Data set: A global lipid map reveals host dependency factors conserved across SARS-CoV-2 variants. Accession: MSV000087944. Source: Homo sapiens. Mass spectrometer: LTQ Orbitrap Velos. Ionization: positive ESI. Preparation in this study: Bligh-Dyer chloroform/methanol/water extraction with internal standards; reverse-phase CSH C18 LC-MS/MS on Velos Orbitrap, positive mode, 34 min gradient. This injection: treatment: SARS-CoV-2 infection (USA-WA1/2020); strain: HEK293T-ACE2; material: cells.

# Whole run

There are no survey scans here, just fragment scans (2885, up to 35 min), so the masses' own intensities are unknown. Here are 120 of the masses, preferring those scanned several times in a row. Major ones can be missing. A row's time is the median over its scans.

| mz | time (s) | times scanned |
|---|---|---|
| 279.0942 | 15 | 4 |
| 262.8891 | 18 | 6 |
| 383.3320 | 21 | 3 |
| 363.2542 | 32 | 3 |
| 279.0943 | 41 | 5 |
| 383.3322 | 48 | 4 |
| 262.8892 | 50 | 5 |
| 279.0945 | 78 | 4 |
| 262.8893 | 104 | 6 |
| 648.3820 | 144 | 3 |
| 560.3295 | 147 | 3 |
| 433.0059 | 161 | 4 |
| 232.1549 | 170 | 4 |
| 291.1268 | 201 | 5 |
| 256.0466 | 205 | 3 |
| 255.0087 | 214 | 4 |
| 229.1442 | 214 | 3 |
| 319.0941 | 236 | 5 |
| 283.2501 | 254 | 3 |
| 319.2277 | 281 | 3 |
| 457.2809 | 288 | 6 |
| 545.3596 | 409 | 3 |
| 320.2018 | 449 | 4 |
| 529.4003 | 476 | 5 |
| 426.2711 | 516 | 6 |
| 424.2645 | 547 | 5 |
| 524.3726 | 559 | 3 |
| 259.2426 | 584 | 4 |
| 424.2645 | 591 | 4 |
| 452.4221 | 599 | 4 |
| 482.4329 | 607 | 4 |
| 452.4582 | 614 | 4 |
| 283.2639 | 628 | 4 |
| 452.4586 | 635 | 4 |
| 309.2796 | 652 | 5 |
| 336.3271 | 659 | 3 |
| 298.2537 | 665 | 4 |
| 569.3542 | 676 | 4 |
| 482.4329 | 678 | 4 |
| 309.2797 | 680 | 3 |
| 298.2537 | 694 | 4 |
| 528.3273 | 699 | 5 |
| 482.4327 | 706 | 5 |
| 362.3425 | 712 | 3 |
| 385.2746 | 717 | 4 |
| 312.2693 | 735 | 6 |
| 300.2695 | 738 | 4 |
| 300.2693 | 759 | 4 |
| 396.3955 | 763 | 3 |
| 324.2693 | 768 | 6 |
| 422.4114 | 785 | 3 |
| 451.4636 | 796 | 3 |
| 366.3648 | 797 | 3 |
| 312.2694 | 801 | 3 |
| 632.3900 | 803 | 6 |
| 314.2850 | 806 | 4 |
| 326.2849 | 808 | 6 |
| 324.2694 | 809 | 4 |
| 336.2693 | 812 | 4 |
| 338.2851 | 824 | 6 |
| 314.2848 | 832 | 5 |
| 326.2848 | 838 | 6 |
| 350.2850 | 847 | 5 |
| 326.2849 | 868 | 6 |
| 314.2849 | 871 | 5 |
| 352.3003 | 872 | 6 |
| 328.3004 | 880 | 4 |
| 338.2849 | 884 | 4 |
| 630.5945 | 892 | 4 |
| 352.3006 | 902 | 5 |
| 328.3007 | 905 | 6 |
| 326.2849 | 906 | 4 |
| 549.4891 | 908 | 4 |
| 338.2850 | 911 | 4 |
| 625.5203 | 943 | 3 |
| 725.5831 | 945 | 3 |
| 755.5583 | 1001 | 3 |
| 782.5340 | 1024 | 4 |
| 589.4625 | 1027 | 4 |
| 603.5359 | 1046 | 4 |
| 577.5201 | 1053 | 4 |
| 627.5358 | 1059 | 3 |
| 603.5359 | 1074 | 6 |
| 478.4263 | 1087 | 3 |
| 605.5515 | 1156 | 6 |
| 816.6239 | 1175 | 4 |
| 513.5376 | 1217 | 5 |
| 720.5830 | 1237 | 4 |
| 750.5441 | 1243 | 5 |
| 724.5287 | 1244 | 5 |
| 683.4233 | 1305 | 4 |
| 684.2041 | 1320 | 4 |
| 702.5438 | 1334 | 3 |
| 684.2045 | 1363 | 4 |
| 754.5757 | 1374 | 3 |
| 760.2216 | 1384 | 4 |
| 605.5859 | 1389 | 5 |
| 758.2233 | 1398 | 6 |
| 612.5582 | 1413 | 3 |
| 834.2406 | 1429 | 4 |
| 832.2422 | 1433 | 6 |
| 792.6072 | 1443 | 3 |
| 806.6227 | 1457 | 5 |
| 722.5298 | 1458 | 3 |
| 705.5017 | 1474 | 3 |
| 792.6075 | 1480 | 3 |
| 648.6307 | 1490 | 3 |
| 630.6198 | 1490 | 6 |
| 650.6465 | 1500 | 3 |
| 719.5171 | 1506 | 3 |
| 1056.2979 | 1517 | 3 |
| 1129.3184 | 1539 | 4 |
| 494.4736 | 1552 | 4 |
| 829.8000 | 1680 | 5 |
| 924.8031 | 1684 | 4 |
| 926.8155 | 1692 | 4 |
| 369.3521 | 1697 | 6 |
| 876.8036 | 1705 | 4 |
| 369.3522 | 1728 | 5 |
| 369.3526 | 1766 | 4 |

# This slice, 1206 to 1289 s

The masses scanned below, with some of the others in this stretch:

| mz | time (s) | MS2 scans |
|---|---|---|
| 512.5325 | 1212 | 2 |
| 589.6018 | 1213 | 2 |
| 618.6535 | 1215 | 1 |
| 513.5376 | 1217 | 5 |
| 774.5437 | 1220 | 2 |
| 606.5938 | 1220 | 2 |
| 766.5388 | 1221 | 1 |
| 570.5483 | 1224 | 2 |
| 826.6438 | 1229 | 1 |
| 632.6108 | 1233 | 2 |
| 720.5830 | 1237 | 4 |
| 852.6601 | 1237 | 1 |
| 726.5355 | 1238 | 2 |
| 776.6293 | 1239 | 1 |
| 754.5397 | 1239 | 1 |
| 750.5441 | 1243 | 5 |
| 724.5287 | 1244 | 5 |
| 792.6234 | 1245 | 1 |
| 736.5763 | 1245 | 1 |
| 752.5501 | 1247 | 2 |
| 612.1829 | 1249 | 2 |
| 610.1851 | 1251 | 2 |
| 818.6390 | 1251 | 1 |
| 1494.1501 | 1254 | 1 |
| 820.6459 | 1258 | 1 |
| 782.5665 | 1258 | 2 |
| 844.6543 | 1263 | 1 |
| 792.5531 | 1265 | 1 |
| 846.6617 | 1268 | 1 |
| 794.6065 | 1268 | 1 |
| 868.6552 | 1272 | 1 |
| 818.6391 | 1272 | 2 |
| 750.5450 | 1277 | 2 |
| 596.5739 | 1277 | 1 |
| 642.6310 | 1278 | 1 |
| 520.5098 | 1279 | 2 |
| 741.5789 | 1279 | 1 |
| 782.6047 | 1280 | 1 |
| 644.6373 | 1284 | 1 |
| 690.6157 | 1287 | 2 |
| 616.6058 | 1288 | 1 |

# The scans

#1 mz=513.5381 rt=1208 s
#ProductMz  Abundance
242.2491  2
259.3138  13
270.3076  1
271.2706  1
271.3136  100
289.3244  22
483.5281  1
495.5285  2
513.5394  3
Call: Reads as inorganic or metal-containing ion. This scan alone may not settle the call.

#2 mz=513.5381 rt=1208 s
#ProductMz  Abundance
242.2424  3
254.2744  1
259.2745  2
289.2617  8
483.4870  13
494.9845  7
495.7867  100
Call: Reads as inorganic or metal-containing ion. This scan alone may not settle the call.

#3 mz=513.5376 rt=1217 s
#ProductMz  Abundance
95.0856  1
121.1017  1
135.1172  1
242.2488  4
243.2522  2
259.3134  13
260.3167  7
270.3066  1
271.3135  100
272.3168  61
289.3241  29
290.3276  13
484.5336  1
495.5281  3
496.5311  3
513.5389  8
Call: Reads as inorganic or metal-containing ion. This scan alone may not settle the call.

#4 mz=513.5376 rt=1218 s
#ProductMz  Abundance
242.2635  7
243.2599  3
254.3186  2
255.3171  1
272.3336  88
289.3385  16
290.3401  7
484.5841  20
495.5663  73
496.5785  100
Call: Reads as inorganic or metal-containing ion. This scan alone may not settle the call.

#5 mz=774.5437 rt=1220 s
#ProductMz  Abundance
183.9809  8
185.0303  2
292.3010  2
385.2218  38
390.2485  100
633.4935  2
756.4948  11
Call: The ion is C45H77NO7P+. Class: Glycerophospholipids. This scan alone may not settle the call.

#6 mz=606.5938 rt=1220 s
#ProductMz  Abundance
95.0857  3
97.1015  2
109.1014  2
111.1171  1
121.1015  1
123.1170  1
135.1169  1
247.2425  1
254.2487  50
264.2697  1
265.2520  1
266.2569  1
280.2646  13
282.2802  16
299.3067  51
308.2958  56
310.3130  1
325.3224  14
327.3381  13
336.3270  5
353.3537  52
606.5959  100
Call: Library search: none. Candidate ion formulas, none certain: C38H76N3O2+ 0.11.

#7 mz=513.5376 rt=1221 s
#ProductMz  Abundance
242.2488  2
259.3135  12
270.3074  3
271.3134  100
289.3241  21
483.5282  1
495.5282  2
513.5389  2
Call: Reads as inorganic or metal-containing ion. This scan alone may not settle the call.

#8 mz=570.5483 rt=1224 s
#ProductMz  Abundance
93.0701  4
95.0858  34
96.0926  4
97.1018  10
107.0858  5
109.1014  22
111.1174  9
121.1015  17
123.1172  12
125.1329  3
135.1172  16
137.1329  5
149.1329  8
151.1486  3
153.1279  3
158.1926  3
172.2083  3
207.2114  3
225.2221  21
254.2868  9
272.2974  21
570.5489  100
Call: Ion formula probably C35H72NO4+. This scan alone may not settle the call.
Peak formulas, by exact mass:
- 570.5489 precursor
- 225.2221 C15H29O+
- 207.2114 C15H27+
- 153.1279 C10H17O+
- 151.1486 C11H19+
- 149.1329 C11H17+
- 137.1329 C10H17+
- 135.1172 C10H15+
- 125.1329 C9H17+
- 123.1172 C9H15+
- 121.1015 C9H13+
- 111.1174 C8H15+
- 109.1014 C8H13+
- 107.0858 C8H11+
- 97.1018 C7H13+
- 95.0858 C7H11+
- 93.0701 C7H9+

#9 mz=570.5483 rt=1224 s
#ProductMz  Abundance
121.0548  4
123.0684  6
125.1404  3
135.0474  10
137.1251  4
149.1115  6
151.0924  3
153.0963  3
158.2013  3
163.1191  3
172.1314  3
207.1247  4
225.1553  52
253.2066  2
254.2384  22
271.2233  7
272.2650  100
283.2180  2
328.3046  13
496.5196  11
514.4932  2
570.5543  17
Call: Ion formula probably C35H72NO4+. This scan alone may not settle the call. Some main peaks are unassigned, so the spectrum may be mixed.

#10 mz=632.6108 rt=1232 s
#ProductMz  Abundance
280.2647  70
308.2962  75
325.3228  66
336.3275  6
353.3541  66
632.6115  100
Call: Ion formula probably C40H78N3O2+.
Peak formulas, by exact mass:
- 632.6115 precursor
- 353.3541 C22H45N2O+
- 336.3275 C22H42NO+
- 325.3228 C20H41N2O+
- 308.2962 C20H38NO+
- 280.2647 C18H34NO+

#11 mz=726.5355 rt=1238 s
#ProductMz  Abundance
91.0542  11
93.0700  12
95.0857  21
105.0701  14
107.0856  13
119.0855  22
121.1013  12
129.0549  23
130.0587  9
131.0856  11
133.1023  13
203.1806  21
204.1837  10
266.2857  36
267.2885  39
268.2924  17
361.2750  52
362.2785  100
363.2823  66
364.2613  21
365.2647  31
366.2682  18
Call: The ion is C41H75NO7P+. Class: Glycerophospholipids. What was isolated is the M+2 isotope of that ion.

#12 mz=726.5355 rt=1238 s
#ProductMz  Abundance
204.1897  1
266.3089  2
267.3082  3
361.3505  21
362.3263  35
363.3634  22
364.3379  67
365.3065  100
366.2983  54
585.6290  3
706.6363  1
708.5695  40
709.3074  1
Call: Ion formula probably C41H75NO7P+. What was isolated is the M+2 isotope of that ion.

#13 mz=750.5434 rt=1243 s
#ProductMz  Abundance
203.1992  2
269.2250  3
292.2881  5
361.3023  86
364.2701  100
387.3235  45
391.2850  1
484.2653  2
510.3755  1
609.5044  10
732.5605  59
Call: The ion is C43H77NO7P+. This scan alone may not settle the call.

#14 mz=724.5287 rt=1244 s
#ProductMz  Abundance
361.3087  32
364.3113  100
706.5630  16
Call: Ion formula probably C41H75NO7P+. This scan alone may not settle the call.

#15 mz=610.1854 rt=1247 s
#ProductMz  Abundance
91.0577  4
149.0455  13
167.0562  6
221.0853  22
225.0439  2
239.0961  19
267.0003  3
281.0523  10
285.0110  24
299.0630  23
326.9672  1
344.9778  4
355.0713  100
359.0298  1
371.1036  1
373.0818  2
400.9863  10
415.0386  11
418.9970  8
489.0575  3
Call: Reads as siloxane background ion.

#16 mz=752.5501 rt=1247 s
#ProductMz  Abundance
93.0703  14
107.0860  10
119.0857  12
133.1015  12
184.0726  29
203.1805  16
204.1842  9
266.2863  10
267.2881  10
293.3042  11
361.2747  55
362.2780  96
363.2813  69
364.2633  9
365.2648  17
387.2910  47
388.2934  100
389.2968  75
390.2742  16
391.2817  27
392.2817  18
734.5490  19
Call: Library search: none. Formula: undetermined. By mass alone: 133.1015 C10H13+, 119.0857 C9H11+, 107.0860 C8H11+, 93.0703 C7H9+.

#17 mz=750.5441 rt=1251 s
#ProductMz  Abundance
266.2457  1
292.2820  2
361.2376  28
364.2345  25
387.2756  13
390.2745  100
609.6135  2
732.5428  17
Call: The ion is C43H77NO7P+. This scan alone may not settle the call.

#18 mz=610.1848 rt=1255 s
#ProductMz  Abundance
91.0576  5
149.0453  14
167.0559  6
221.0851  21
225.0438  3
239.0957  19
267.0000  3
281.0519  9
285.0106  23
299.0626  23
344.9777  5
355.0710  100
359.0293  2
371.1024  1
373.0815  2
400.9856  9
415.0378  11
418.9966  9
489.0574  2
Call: Reads as siloxane background ion.

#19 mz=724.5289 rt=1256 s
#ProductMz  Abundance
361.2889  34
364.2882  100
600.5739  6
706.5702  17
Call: Ion formula probably C41H75NO7P+. This scan alone may not settle the call.

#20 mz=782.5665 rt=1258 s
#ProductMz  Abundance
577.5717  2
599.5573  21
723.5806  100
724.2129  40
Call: The ion is C42H82NNaO8P+. This scan alone may not settle the call.

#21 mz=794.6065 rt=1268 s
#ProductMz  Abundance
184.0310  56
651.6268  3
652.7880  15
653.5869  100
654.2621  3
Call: Ion formula probably C46H85NO7P+.
Peak formulas, by exact mass:
- 653.5869 C44H77O3+ loss of C2H8NO4P

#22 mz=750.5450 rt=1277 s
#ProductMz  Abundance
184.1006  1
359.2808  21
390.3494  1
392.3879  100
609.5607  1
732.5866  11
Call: The ion is C43H77NO7P+. This scan alone may not settle the call.

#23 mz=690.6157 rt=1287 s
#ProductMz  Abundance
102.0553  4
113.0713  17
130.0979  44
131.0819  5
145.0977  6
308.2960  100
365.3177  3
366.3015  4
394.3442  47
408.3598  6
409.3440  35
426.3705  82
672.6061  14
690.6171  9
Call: Ion formula probably C42H80N3O4+.
Peak formulas, by exact mass:
- 690.6171 precursor
- 672.6061 C42H78N3O3+ loss of H2O
- 426.3705 C24H48N3O3+
- 409.3440 C24H45N2O3+
- 408.3598 C24H46N3O2+
- 394.3442 C23H44N3O2+
- 308.2960 C20H38NO+
- 145.0977 C6H13N2O2+
- 131.0819 C5H11N2O2+
- 130.0979 C5H12N3O+
- 113.0713 C5H9N2O+

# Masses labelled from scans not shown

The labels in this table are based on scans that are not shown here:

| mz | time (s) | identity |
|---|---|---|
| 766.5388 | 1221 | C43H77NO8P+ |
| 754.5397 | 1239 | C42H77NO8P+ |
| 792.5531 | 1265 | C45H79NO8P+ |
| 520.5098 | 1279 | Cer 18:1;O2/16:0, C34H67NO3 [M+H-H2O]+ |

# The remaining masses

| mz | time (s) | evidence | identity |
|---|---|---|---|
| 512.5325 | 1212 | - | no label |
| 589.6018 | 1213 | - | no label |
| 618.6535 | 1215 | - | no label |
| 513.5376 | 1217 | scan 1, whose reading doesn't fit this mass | no label |
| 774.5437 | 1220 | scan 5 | probably C45H77NO7P+ |
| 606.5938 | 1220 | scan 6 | no label |
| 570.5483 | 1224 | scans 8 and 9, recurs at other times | tentatively C35H72NO4+ (perhaps background, or a peak's tail) |
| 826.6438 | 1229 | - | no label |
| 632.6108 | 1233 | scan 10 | tentatively C40H78N3O2+ |
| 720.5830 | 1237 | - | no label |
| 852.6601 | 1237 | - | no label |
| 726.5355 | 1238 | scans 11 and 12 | perhaps an isotope peak of C41H75NO7P+ |
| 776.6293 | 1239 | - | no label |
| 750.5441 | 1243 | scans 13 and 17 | probably C43H77NO7P+ |
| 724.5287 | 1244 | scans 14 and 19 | tentatively C41H75NO7P+ |
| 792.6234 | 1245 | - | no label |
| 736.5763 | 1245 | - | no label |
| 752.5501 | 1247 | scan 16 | no label |
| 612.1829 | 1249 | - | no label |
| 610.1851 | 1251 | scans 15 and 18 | probably a siloxane background ion |
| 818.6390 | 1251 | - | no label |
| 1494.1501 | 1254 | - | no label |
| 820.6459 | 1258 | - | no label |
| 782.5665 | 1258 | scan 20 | probably C42H82NNaO8P+ |
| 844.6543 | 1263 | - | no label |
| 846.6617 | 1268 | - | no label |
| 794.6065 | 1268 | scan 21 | tentatively C46H85NO7P+ |
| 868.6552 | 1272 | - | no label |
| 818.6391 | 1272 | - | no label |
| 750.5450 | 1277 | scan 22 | probably C43H77NO7P+ |
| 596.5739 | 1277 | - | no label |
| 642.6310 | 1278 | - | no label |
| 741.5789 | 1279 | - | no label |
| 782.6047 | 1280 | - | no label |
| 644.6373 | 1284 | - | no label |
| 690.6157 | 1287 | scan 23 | tentatively C42H80N3O4+ |
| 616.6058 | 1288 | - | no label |